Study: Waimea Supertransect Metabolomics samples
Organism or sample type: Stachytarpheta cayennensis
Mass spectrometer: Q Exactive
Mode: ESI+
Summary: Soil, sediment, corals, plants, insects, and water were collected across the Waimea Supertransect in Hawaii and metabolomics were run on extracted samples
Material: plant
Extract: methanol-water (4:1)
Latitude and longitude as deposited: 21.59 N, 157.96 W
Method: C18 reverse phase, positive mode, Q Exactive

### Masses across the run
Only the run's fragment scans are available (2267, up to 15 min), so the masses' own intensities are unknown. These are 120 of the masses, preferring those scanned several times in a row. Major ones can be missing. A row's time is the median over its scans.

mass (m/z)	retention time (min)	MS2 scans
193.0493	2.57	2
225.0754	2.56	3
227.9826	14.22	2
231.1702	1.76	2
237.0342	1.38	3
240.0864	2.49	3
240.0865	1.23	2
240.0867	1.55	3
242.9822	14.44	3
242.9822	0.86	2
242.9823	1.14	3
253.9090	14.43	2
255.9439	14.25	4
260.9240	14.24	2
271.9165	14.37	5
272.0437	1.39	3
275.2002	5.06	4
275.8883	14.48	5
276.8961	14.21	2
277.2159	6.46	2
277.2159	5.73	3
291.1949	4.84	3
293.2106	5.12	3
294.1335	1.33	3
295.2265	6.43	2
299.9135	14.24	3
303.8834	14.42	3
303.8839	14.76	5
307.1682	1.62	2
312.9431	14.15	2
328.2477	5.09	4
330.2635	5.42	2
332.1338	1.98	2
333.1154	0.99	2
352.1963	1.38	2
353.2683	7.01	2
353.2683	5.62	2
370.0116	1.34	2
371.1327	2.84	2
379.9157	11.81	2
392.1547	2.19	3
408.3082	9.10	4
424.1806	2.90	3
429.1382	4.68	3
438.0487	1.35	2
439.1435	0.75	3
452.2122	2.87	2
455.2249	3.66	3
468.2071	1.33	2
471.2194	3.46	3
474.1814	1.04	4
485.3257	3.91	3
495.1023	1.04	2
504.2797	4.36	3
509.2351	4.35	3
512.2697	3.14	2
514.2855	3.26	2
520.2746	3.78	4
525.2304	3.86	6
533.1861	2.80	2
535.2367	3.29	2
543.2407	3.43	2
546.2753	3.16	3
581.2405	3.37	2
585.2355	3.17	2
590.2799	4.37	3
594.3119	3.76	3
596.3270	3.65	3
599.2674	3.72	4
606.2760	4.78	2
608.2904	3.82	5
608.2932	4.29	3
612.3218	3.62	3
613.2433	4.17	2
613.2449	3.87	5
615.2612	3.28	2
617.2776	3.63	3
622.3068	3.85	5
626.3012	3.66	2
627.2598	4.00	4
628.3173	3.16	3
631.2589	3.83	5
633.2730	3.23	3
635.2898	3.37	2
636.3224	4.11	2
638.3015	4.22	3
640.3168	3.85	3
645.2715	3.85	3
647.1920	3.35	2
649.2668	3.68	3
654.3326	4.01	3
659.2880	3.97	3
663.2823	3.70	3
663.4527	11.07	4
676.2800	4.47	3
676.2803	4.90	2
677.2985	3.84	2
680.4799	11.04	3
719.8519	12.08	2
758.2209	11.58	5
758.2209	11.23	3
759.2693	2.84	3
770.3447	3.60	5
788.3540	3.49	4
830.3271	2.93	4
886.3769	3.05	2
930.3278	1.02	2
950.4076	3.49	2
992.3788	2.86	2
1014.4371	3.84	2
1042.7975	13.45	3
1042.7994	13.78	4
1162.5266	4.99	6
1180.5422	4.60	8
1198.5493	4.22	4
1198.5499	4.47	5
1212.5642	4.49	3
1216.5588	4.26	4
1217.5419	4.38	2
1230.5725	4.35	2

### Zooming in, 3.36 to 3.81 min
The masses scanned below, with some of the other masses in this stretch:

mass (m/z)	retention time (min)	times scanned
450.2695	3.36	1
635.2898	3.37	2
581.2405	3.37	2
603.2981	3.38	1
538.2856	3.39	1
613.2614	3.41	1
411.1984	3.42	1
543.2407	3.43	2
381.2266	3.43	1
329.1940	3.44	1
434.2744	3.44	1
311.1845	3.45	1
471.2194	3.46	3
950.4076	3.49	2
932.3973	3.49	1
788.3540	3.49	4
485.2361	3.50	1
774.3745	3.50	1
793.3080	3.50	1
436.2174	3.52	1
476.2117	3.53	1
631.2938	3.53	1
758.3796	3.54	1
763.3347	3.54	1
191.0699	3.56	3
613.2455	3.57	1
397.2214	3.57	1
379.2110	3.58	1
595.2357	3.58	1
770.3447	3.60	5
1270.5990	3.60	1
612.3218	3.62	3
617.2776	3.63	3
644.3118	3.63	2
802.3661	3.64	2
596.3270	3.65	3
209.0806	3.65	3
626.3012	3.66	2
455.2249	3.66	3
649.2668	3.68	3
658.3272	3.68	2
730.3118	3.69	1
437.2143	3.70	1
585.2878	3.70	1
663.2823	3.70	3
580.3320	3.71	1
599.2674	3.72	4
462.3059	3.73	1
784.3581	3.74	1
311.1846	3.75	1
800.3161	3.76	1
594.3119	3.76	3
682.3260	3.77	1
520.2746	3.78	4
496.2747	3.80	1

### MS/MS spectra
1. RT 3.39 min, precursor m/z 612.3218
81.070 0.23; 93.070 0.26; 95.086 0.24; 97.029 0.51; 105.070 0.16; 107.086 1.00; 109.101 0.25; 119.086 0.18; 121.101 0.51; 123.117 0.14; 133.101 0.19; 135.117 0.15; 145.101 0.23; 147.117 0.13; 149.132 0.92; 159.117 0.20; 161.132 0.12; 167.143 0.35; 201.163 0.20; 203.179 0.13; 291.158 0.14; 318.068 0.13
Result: Likely formula C27H46O14 ([M+NH4]+, ion C27H50NO14+).
Peak formulas, by exact mass:
  81.070 C6H9+
  93.070 C7H9+
  95.086 C7H11+
  97.029 C5H5O2+
  105.070 C8H9+
  107.086 C8H11+
  109.101 C8H13+
  119.086 C9H11+
  121.101 C9H13+
  123.117 C9H15+
  133.101 C10H13+
  135.117 C10H15+
  145.101 C11H13+
  147.117 C11H15+
  149.132 C11H17+
  159.117 C12H15+
  161.132 C12H17+
  167.143 C11H19O+
  201.163 C15H21+
  203.179 C15H23+

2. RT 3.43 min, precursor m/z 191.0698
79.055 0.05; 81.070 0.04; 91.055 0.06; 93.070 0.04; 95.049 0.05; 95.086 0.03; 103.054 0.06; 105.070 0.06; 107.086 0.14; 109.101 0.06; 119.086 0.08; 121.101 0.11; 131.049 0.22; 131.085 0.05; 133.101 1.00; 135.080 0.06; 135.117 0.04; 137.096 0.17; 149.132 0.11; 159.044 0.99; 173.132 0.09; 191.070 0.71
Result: Ion formula C11H11O3+; adduct and structure open.

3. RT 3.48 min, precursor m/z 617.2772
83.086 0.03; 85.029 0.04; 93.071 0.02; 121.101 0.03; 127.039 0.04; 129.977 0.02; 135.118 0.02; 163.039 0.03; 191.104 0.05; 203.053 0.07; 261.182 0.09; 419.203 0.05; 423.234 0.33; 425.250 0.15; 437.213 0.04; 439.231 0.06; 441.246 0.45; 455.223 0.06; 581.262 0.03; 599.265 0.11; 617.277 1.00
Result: Comes out with scan 1, and together they fit one molecule, C27H46O14, as [M+NH4]+ there and [M+Na]+ here. The ion is then C27H46NaO14+.
Peak formulas, by exact mass:
  83.086 C6H11+
  85.029 C4H5O2+
  93.071 C7H9+
  121.101 C9H13+
  127.039 C6H7O3+
  135.118 C10H15+
  163.039 C9H7O3+
  191.104 C10H16NaO2+
  203.053 C6H12NaO6+
  261.182 C15H26NaO2+
  439.231 C21H36NaO8+
  441.246 C21H38NaO8+
  617.277 C27H46NaO14+ precursor

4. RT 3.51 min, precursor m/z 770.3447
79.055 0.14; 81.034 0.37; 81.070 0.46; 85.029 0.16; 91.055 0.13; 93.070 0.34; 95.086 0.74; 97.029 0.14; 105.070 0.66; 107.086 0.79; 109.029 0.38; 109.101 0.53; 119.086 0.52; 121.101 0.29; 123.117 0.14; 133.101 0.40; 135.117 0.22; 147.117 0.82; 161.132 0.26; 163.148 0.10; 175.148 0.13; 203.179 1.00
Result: Small ions: 163.148 C12H19+, 161.132 C12H17+, 147.117 C11H15+, 135.117 C10H15+, 133.101 C10H13+, 123.117 C9H15+, 121.101 C9H13+, 119.086 C9H11+, 109.101 C8H13+, 109.029 C6H5O2+, 107.086 C8H11+, 105.070 C8H9+, 97.029 C5H5O2+, 95.086 C7H11+, 93.070 C7H9+, 91.055 C7H7+, 85.029 C4H5O2+, 81.070 C6H9+, 81.034 C5H5O+.

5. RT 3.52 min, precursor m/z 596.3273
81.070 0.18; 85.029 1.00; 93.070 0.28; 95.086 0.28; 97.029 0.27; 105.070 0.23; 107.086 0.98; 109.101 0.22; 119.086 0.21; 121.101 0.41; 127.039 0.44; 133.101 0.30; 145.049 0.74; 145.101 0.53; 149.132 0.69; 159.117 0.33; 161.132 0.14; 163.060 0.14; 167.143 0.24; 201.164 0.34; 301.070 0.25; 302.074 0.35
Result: Likely formula C27H46O13 ([M+NH4]+, ion C27H50NO13+).
Peak formulas, by exact mass:
  81.070 C6H9+
  85.029 C4H5O2+
  93.070 C7H9+
  95.086 C7H11+
  97.029 C5H5O2+
  105.070 C8H9+
  107.086 C8H11+
  109.101 C8H13+
  119.086 C9H11+
  121.101 C9H13+
  127.039 C6H7O3+
  133.101 C10H13+
  145.049 C6H9O4+
  145.101 C11H13+
  149.132 C11H17+
  159.117 C12H15+
  161.132 C12H17+
  163.060 C6H11O5+
  167.143 C11H19O+
  201.164 C15H21+
  301.070 C16H13O6+

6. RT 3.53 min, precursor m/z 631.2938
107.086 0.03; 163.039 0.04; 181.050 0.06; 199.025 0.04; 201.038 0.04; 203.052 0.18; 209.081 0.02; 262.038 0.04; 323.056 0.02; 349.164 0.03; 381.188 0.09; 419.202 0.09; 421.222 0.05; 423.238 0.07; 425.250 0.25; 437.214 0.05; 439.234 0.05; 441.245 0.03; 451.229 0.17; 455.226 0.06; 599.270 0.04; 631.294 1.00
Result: Precursor loses CH4O to 599.270. Small ions: 107.086 C8H11+.

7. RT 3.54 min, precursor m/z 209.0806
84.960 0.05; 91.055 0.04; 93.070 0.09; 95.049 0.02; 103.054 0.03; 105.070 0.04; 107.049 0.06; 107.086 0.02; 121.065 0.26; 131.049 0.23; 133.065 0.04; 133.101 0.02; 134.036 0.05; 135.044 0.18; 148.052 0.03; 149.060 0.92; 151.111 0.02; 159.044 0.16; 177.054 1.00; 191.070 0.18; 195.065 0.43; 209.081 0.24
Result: Ion formula C11H13O4+; adduct and structure open.
Peak formulas, by exact mass:
  91.055 C7H7+
  93.070 C7H9+
  107.049 C7H7O+
  121.065 C8H9O+ loss of C3H4O3
  131.049 C9H7O+ loss of C2H6O3
  135.044 C8H7O2+ loss of C3H6O2
  149.060 C9H9O2+ loss of C2H4O2
  159.044 C10H7O2+
  177.054 C10H9O3+ loss of CH4O
  191.070 C11H11O3+ loss of H2O
  195.065 C10H11O4+ loss of CH2
  209.081 C11H13O4+ precursor

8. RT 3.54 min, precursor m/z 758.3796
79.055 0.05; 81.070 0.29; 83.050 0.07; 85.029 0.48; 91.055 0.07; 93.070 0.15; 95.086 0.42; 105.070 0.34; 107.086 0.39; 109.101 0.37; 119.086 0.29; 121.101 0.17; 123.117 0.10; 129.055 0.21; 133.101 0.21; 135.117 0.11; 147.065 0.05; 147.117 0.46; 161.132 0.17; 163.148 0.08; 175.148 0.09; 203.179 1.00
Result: Ion formula probably C33H60NO18+. Another ion of the same compound would help confirm this.
Peak formulas, by exact mass:
  79.055 C6H7+
  81.070 C6H9+
  83.050 C5H7O+
  85.029 C4H5O2+
  91.055 C7H7+
  93.070 C7H9+
  95.086 C7H11+
  105.070 C8H9+
  107.086 C8H11+
  109.101 C8H13+
  119.086 C9H11+
  121.101 C9H13+
  123.117 C9H15+
  129.055 C6H9O3+
  133.101 C10H13+
  135.117 C10H15+
  147.065 C6H11O4+
  147.117 C11H15+
  161.132 C12H17+
  163.148 C12H19+
  175.148 C13H19+
  203.179 C15H23+

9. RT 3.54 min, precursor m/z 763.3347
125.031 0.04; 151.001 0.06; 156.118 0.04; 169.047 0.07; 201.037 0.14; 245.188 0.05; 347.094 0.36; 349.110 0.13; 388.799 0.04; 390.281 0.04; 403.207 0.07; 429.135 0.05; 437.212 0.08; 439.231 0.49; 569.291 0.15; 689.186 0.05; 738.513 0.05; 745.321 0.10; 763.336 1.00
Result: Likely formula C33H56O18 ([M+Na]+, ion C33H56NaO18+).
Peak formulas, by exact mass:
  151.001 C5H4NaO4+
  169.047 C6H10NaO4+
  201.037 C6H10NaO6+
  245.188 C15H26NaO+
  347.094 C12H20NaO10+
  349.110 C12H22NaO10+
  403.207 C30H27O+
  439.231 C21H36NaO8+
  763.336 C33H56NaO18+ precursor

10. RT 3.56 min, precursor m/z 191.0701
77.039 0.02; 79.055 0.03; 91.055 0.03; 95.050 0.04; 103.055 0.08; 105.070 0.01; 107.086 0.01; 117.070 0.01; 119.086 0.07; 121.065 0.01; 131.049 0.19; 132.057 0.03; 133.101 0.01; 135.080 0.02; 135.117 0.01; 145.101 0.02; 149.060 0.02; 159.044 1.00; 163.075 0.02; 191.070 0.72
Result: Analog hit: Sinapyl alcohol | COc1cc(C=CCO)cc(OC)c1O | [M+H-H2O]+ | delta -2.0157 | -H2. Ion formula C11H11O3+. The scaffold is a hypothesis.
Peak formulas, by exact mass:
  77.039 C6H5+
  79.055 C6H7+
  91.055 C7H7+
  95.050 C6H7O+ loss of C5H4O2
  103.055 C8H7+ loss of C3H4O3
  105.070 C8H9+ loss of C3H2O3
  107.086 C8H11+ loss of C3O3
  117.070 C9H9+ loss of C2H2O3
  119.086 C9H11+ loss of C2O3
  131.049 C9H7O+ loss of C2H4O2
  135.080 C9H11O+ loss of C2O2
  149.060 C9H9O2+ loss of C2H2O
  159.044 C10H7O2+ loss of CH4O
  163.075 C10H11O2+ loss of CO
  191.070 C11H11O3+ precursor

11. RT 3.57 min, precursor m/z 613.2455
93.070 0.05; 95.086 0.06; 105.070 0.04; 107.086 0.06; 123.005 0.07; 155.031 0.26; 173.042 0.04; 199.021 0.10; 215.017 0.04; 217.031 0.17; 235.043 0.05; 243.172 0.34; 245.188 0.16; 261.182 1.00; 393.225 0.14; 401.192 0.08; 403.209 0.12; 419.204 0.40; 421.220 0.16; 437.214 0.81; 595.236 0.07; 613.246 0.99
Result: Likely formula C27H42O14 ([M+Na]+, ion C27H42NaO14+).
Peak formulas, by exact mass:
  93.070 C7H9+
  95.086 C7H11+
  105.070 C8H9+
  107.086 C8H11+
  123.005 C4H4NaO3+
  155.031 C5H8NaO4+
  173.042 C5H10NaO5+
  199.021 C6H8NaO6+
  215.017 C6H8NaO7+
  217.031 C6H10NaO7+
  235.043 C6H12NaO8+
  243.172 C15H24NaO+
  245.188 C15H26NaO+
  261.182 C15H26NaO2+
  393.225 C20H34NaO6+
  403.209 C21H32NaO6+
  419.204 C21H32NaO7+
  421.220 C21H34NaO7+
  437.214 C21H34NaO8+
  595.236 C27H40NaO13+ loss of H2O
  613.246 C27H42NaO14+ precursor

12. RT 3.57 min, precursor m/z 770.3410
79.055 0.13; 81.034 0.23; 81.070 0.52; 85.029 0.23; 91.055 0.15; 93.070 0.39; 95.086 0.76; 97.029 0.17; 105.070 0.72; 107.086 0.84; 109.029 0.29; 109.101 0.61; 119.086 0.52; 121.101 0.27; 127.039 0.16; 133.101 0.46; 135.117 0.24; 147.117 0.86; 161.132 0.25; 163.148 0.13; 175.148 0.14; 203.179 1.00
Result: Small ions: 163.148 C12H19+, 161.132 C12H17+, 147.117 C11H15+, 135.117 C10H15+, 133.101 C10H13+, 127.039 C6H7O3+, 121.101 C9H13+, 119.086 C9H11+, 109.101 C8H13+, 109.029 C6H5O2+, 107.086 C8H11+, 105.070 C8H9+, 97.029 C5H5O2+, 95.086 C7H11+, 93.070 C7H9+, 91.055 C7H7+, 85.029 C4H5O2+, 81.070 C6H9+, 81.034 C5H5O+. Commonly read as 91.055 (benzyl or tropylium), though other structures fit.

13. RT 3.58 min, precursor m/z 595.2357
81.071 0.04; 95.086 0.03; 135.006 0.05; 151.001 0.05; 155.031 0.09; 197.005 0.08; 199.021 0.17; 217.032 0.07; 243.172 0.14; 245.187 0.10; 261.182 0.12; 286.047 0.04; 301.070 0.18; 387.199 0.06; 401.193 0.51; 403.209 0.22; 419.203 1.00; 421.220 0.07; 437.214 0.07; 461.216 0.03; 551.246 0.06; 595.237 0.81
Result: Ion formula probably C27H40NaO13+. Another ion of the same compound would help confirm this.
Peak formulas, by exact mass:
  81.071 C6H9+
  135.006 C5H4NaO3+
  151.001 C5H4NaO4+
  155.031 C5H8NaO4+
  197.005 C6H6NaO6+
  199.021 C6H8NaO6+
  217.032 C6H10NaO7+
  243.172 C15H24NaO+
  261.182 C15H26NaO2+
  301.070 C16H13O6+
  387.199 C17H32NaO8+
  401.193 C21H30NaO6+
  403.209 C21H32NaO6+
  419.203 C21H32NaO7+
  421.220 C21H34NaO7+
  437.214 C21H34NaO8+
  551.246 C26H40NaO11+ loss of CO2
  595.237 C27H40NaO13+ precursor

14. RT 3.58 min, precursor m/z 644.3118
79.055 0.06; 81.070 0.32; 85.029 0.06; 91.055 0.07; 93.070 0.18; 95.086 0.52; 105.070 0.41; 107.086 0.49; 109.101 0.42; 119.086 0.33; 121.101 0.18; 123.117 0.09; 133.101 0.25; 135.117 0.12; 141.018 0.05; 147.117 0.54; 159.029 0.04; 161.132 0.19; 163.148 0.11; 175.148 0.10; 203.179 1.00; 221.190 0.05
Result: Ion formula probably C27H50NO16+. Another ion of the same compound would help confirm this.
Peak formulas, by exact mass:
  79.055 C6H7+
  81.070 C6H9+
  85.029 C4H5O2+
  91.055 C7H7+
  93.070 C7H9+
  95.086 C7H11+
  105.070 C8H9+
  107.086 C8H11+
  109.101 C8H13+
  119.086 C9H11+
  121.101 C9H13+
  123.117 C9H15+
  133.101 C10H13+
  135.117 C10H15+
  141.018 C6H5O4+
  147.117 C11H15+
  159.029 C6H7O5+
  161.132 C12H17+
  163.148 C12H19+
  175.148 C13H19+
  203.179 C15H23+
  221.190 C15H25O+

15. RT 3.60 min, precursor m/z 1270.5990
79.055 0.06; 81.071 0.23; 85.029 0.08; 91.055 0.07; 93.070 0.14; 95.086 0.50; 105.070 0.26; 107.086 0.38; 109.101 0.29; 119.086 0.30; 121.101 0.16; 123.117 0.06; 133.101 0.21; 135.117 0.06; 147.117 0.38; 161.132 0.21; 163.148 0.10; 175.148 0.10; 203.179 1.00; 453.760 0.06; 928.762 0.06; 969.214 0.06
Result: Small ions: 161.132 C12H17+, 147.117 C11H15+, 135.117 C10H15+, 133.101 C10H13+, 123.117 C9H15+, 121.101 C9H13+, 119.086 C9H11+, 109.101 C8H13+, 107.086 C8H11+, 105.070 C8H9+, 95.086 C7H11+, 93.070 C7H9+, 91.055 C7H7+, 85.029 C4H5O2+.

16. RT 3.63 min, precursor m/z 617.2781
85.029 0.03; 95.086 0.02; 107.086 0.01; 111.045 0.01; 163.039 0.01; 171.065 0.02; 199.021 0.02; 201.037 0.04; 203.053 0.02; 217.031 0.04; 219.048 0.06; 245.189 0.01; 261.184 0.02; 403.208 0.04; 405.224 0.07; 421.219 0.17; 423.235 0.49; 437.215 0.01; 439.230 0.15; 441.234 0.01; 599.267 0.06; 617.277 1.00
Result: This mass peaks at the same time as that of scan 1, and together they fit one molecule, C27H46O14, as [M+NH4]+ there and [M+Na]+ here. The ion is then C27H46NaO14+.
Peak formulas, by exact mass:
  85.029 C4H5O2+
  201.037 C6H10NaO6+
  217.031 C6H10NaO7+
  219.048 C6H12NaO7+
  405.224 C21H34NaO6+
  421.219 C21H34NaO7+
  423.235 C21H36NaO7+
  439.230 C21H36NaO8+
  599.267 C27H44NaO13+ loss of H2O
  617.277 C27H46NaO14+ precursor

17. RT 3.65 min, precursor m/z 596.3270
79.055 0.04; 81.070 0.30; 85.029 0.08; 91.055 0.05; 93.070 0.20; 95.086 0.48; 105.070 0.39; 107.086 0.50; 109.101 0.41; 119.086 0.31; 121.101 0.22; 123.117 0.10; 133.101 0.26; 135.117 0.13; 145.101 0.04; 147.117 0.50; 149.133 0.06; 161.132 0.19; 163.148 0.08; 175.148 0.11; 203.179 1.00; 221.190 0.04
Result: Likely formula C27H46O13 ([M+NH4]+, ion C27H50NO13+).
Peak formulas, by exact mass:
  79.055 C6H7+
  81.070 C6H9+
  85.029 C4H5O2+
  91.055 C7H7+
  93.070 C7H9+
  95.086 C7H11+
  105.070 C8H9+
  107.086 C8H11+
  109.101 C8H13+
  119.086 C9H11+
  121.101 C9H13+
  123.117 C9H15+
  133.101 C10H13+
  135.117 C10H15+
  147.117 C11H15+
  149.133 C11H17+
  161.132 C12H17+
  163.148 C12H19+
  175.148 C13H19+
  203.179 C15H23+
  221.190 C15H25O+

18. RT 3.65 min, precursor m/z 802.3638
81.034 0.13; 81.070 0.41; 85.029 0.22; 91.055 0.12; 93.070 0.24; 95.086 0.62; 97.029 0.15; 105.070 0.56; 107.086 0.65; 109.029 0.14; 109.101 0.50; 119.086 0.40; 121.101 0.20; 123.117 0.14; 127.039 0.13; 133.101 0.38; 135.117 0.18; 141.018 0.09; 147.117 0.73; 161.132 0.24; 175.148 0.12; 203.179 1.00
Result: Small ions: 161.132 C12H17+, 147.117 C11H15+, 141.018 C6H5O4+, 135.117 C10H15+, 133.101 C10H13+, 127.039 C6H7O3+, 123.117 C9H15+, 121.101 C9H13+, 119.086 C9H11+, 109.101 C8H13+, 109.029 C6H5O2+, 107.086 C8H11+, 105.070 C8H9+, 97.029 C5H5O2+, 95.086 C7H11+, 93.070 C7H9+, 91.055 C7H7+, 85.029 C4H5O2+, 81.070 C6H9+, 81.034 C5H5O+.

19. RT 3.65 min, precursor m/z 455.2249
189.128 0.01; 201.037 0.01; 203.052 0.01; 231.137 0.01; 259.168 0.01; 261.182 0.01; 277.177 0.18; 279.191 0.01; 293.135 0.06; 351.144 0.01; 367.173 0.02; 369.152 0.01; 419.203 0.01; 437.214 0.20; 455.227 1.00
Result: Likely formula C21H36O9 ([M+Na]+, ion C21H36NaO9+).
Peak formulas, by exact mass:
  201.037 C6H10NaO6+
  277.177 C15H26NaO3+
  293.135 C14H22NaO5+
  367.173 C17H28NaO7+ loss of C4H8O2
  369.152 C16H26NaO8+ loss of C5H10O
  437.214 C21H34NaO8+ loss of H2O
  455.227 C21H36NaO9+ precursor

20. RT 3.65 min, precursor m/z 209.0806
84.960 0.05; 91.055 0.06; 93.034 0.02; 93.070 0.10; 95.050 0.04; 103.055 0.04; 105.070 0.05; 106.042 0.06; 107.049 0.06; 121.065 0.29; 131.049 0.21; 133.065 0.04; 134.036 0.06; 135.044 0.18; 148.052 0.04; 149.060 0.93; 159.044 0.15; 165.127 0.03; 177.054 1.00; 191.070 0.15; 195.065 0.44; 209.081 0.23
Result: Ion formula C11H13O4+; adduct and structure open.
Peak formulas, by exact mass:
  91.055 C7H7+
  93.070 C7H9+
  95.050 C6H7O+
  105.070 C8H9+
  107.049 C7H7O+
  121.065 C8H9O+ loss of C3H4O3
  131.049 C9H7O+ loss of C2H6O3
  133.065 C9H9O+ loss of C2H4O3
  135.044 C8H7O2+ loss of C3H6O2
  149.060 C9H9O2+ loss of C2H4O2
  159.044 C10H7O2+
  177.054 C10H9O3+ loss of CH4O
  191.070 C11H11O3+ loss of H2O
  195.065 C10H11O4+ loss of CH2
  209.081 C11H13O4+ precursor

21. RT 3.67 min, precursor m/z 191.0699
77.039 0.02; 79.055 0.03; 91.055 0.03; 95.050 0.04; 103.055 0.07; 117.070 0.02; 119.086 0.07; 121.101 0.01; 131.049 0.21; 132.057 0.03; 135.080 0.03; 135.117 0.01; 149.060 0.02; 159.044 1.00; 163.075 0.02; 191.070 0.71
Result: Level 3: related to the [M+H-H2O]+ ion of Sinapyl alcohol, COc1cc(C=CCO)cc(OC)c1O, with -H2 (-2.0157 Da). Ion formula C11H11O3+. Treat the relationship as a lead only.
Peak formulas, by exact mass:
  77.039 C6H5+
  79.055 C6H7+
  91.055 C7H7+
  95.050 C6H7O+ loss of C5H4O2
  103.055 C8H7+ loss of C3H4O3
  117.070 C9H9+ loss of C2H2O3
  119.086 C9H11+ loss of C2O3
  131.049 C9H7O+ loss of C2H4O2
  135.080 C9H11O+ loss of C2O2
  149.060 C9H9O2+ loss of C2H2O
  159.044 C10H7O2+ loss of CH4O
  163.075 C10H11O2+ loss of CO
  191.070 C11H11O3+ precursor

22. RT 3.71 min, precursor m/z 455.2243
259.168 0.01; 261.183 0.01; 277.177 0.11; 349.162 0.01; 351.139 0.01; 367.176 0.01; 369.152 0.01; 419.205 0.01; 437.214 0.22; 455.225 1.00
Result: Likely formula C21H36O9 ([M+Na]+, ion C21H36NaO9+).
Peak formulas, by exact mass:
  277.177 C15H26NaO3+
  367.176 C19H27O7+
  369.152 C16H26NaO8+ loss of C5H10O
  437.214 C21H34NaO8+ loss of H2O
  455.225 C21H36NaO9+ precursor

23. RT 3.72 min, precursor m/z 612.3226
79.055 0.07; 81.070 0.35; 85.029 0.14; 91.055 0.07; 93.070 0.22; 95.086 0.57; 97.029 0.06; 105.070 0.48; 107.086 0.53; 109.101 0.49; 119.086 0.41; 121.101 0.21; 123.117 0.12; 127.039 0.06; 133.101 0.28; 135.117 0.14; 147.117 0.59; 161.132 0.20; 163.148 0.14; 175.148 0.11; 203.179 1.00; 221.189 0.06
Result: Likely formula C27H46O14 ([M+NH4]+, ion C27H50NO14+).
Peak formulas, by exact mass:
  79.055 C6H7+
  81.070 C6H9+
  85.029 C4H5O2+
  91.055 C7H7+
  93.070 C7H9+
  95.086 C7H11+
  97.029 C5H5O2+
  105.070 C8H9+
  107.086 C8H11+
  109.101 C8H13+
  119.086 C9H11+
  121.101 C9H13+
  123.117 C9H15+
  127.039 C6H7O3+
  133.101 C10H13+
  135.117 C10H15+
  147.117 C11H15+
  161.132 C12H17+
  163.148 C12H19+
  175.148 C13H19+
  203.179 C15H23+
  221.189 C15H25O+

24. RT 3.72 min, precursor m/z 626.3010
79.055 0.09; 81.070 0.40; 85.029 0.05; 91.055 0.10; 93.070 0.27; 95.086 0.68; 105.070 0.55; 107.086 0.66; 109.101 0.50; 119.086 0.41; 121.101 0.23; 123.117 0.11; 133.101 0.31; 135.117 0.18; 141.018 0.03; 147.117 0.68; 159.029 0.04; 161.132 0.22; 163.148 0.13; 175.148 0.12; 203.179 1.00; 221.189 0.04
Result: Likely formula C27H44O15 ([M+NH4]+, ion C27H48NO15+).
Peak formulas, by exact mass:
  79.055 C6H7+
  81.070 C6H9+
  85.029 C4H5O2+
  91.055 C7H7+
  93.070 C7H9+
  95.086 C7H11+
  105.070 C8H9+
  107.086 C8H11+
  109.101 C8H13+
  119.086 C9H11+
  121.101 C9H13+
  123.117 C9H15+
  133.101 C10H13+
  135.117 C10H15+
  147.117 C11H15+
  159.029 C6H7O5+
  161.132 C12H17+
  163.148 C12H19+
  175.148 C13H19+
  203.179 C15H23+

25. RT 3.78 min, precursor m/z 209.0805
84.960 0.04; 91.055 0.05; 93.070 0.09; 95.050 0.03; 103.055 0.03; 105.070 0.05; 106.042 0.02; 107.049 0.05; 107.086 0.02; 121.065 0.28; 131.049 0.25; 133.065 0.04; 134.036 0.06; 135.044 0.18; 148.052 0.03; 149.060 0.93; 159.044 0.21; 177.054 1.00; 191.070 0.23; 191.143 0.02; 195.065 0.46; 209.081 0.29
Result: Ion formula C11H13O4+; adduct and structure open.
Peak formulas, by exact mass:
  91.055 C7H7+
  93.070 C7H9+
  105.070 C8H9+
  107.049 C7H7O+
  121.065 C8H9O+ loss of C3H4O3
  131.049 C9H7O+ loss of C2H6O3
  133.065 C9H9O+ loss of C2H4O3
  135.044 C8H7O2+ loss of C3H6O2
  149.060 C9H9O2+ loss of C2H4O2
  159.044 C10H7O2+
  177.054 C10H9O3+ loss of CH4O
  191.070 C11H11O3+ loss of H2O
  195.065 C10H11O4+ loss of CH2
  209.081 C11H13O4+ precursor

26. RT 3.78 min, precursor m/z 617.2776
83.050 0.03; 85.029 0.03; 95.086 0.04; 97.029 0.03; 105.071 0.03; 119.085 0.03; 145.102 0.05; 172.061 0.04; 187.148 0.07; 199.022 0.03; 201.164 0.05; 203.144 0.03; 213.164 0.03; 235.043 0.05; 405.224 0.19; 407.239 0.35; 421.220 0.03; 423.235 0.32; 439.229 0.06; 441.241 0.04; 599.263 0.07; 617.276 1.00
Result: This mass peaks at the same time as that of scan 1, and the two masses fit one molecule, C27H46O14, as [M+NH4]+ there and [M+Na]+ here. So this ion is probably C27H46NaO14+.

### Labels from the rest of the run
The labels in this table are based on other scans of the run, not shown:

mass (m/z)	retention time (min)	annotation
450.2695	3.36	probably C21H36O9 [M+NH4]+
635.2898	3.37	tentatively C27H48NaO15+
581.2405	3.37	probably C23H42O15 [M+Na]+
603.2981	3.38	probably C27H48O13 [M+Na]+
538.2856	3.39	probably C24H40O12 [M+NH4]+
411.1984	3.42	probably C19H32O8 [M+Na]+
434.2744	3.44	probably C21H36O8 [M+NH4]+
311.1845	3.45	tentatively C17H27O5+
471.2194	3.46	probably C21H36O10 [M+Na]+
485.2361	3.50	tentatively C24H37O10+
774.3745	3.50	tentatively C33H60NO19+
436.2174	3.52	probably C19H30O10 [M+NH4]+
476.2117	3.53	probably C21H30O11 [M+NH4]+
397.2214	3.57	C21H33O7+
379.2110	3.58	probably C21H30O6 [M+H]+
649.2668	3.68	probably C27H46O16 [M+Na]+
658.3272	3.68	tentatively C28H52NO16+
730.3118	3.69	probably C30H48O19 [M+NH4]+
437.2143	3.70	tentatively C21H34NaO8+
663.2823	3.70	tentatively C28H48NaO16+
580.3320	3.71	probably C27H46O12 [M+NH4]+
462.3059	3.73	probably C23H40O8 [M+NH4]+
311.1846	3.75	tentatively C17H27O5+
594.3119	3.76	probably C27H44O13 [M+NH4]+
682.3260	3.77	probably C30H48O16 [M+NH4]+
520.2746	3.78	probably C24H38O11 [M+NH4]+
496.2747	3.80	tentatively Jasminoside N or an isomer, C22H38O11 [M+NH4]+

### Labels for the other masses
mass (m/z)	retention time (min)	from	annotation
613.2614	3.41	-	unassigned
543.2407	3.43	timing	probably [M+Na]+ of the molecule that gives 538.2856 (C24H40O12)
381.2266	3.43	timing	probably [M+H-2H2O]+ of the molecule that gives 434.2744 (C21H36O8)
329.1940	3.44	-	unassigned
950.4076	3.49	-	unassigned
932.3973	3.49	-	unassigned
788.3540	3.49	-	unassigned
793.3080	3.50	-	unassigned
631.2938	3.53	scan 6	unassigned
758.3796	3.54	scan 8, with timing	probably [M+NH4]+ of the molecule that gives 763.3347 (C33H56O18)
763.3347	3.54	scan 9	probably C33H56O18 [M+Na]+
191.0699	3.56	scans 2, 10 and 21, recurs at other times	probably C11H11O3+ (perhaps background, or a peak's tail)
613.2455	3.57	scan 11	probably C27H42O14 [M+Na]+
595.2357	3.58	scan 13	tentatively C27H40NaO13+
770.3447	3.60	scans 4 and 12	unassigned
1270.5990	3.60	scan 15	unassigned
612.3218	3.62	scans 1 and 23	probably C27H46O14 [M+NH4]+
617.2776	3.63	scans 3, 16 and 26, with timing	probably [M+Na]+ of the molecule that gives 612.3218 (C27H46O14)
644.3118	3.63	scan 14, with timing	probably [M+NH4]+ of the molecule that gives 649.2668 (C27H46O16)
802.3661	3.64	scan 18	unassigned
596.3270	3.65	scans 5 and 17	probably C27H46O13 [M+NH4]+
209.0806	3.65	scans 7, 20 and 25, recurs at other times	C11H13O4+ (perhaps background, or a peak's tail)
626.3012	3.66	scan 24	probably C27H44O15 [M+NH4]+
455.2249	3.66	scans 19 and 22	probably C21H36O9 [M+Na]+
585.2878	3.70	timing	probably [M+Na]+ of the molecule that gives 580.3320 (C27H46O12)
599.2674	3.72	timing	probably [M+Na]+ of the molecule that gives 594.3119 (C27H44O13)
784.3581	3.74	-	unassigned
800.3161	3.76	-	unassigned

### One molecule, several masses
- At 3.39 min, 2 masses probably come from one molecule, C24H40O12: 538.2856 [M+NH4]+ and 543.2407 [M+Na]+.
- At 3.44 min, 2 masses probably come from one molecule, C21H36O8: 434.2744 [M+NH4]+ and 381.2266 [M+H-2H2O]+.
- At 3.54 min, 2 masses probably come from one molecule, C33H56O18: 763.3347 [M+Na]+ and 758.3796 [M+NH4]+.
- At 3.62 min, 2 masses probably come from one molecule, C27H46O14: 612.3218 [M+NH4]+ and 617.2776 [M+Na]+.
- At 3.68 min, 2 masses probably come from one molecule, C27H46O16: 649.2668 [M+Na]+ and 644.3118 [M+NH4]+.
- At 3.71 min, 2 masses probably come from one molecule, C27H46O12: 580.3320 [M+NH4]+ and 585.2878 [M+Na]+.
- At 3.76 min, 2 masses probably come from one molecule, C27H44O13: 594.3119 [M+NH4]+ and 599.2674 [M+Na]+.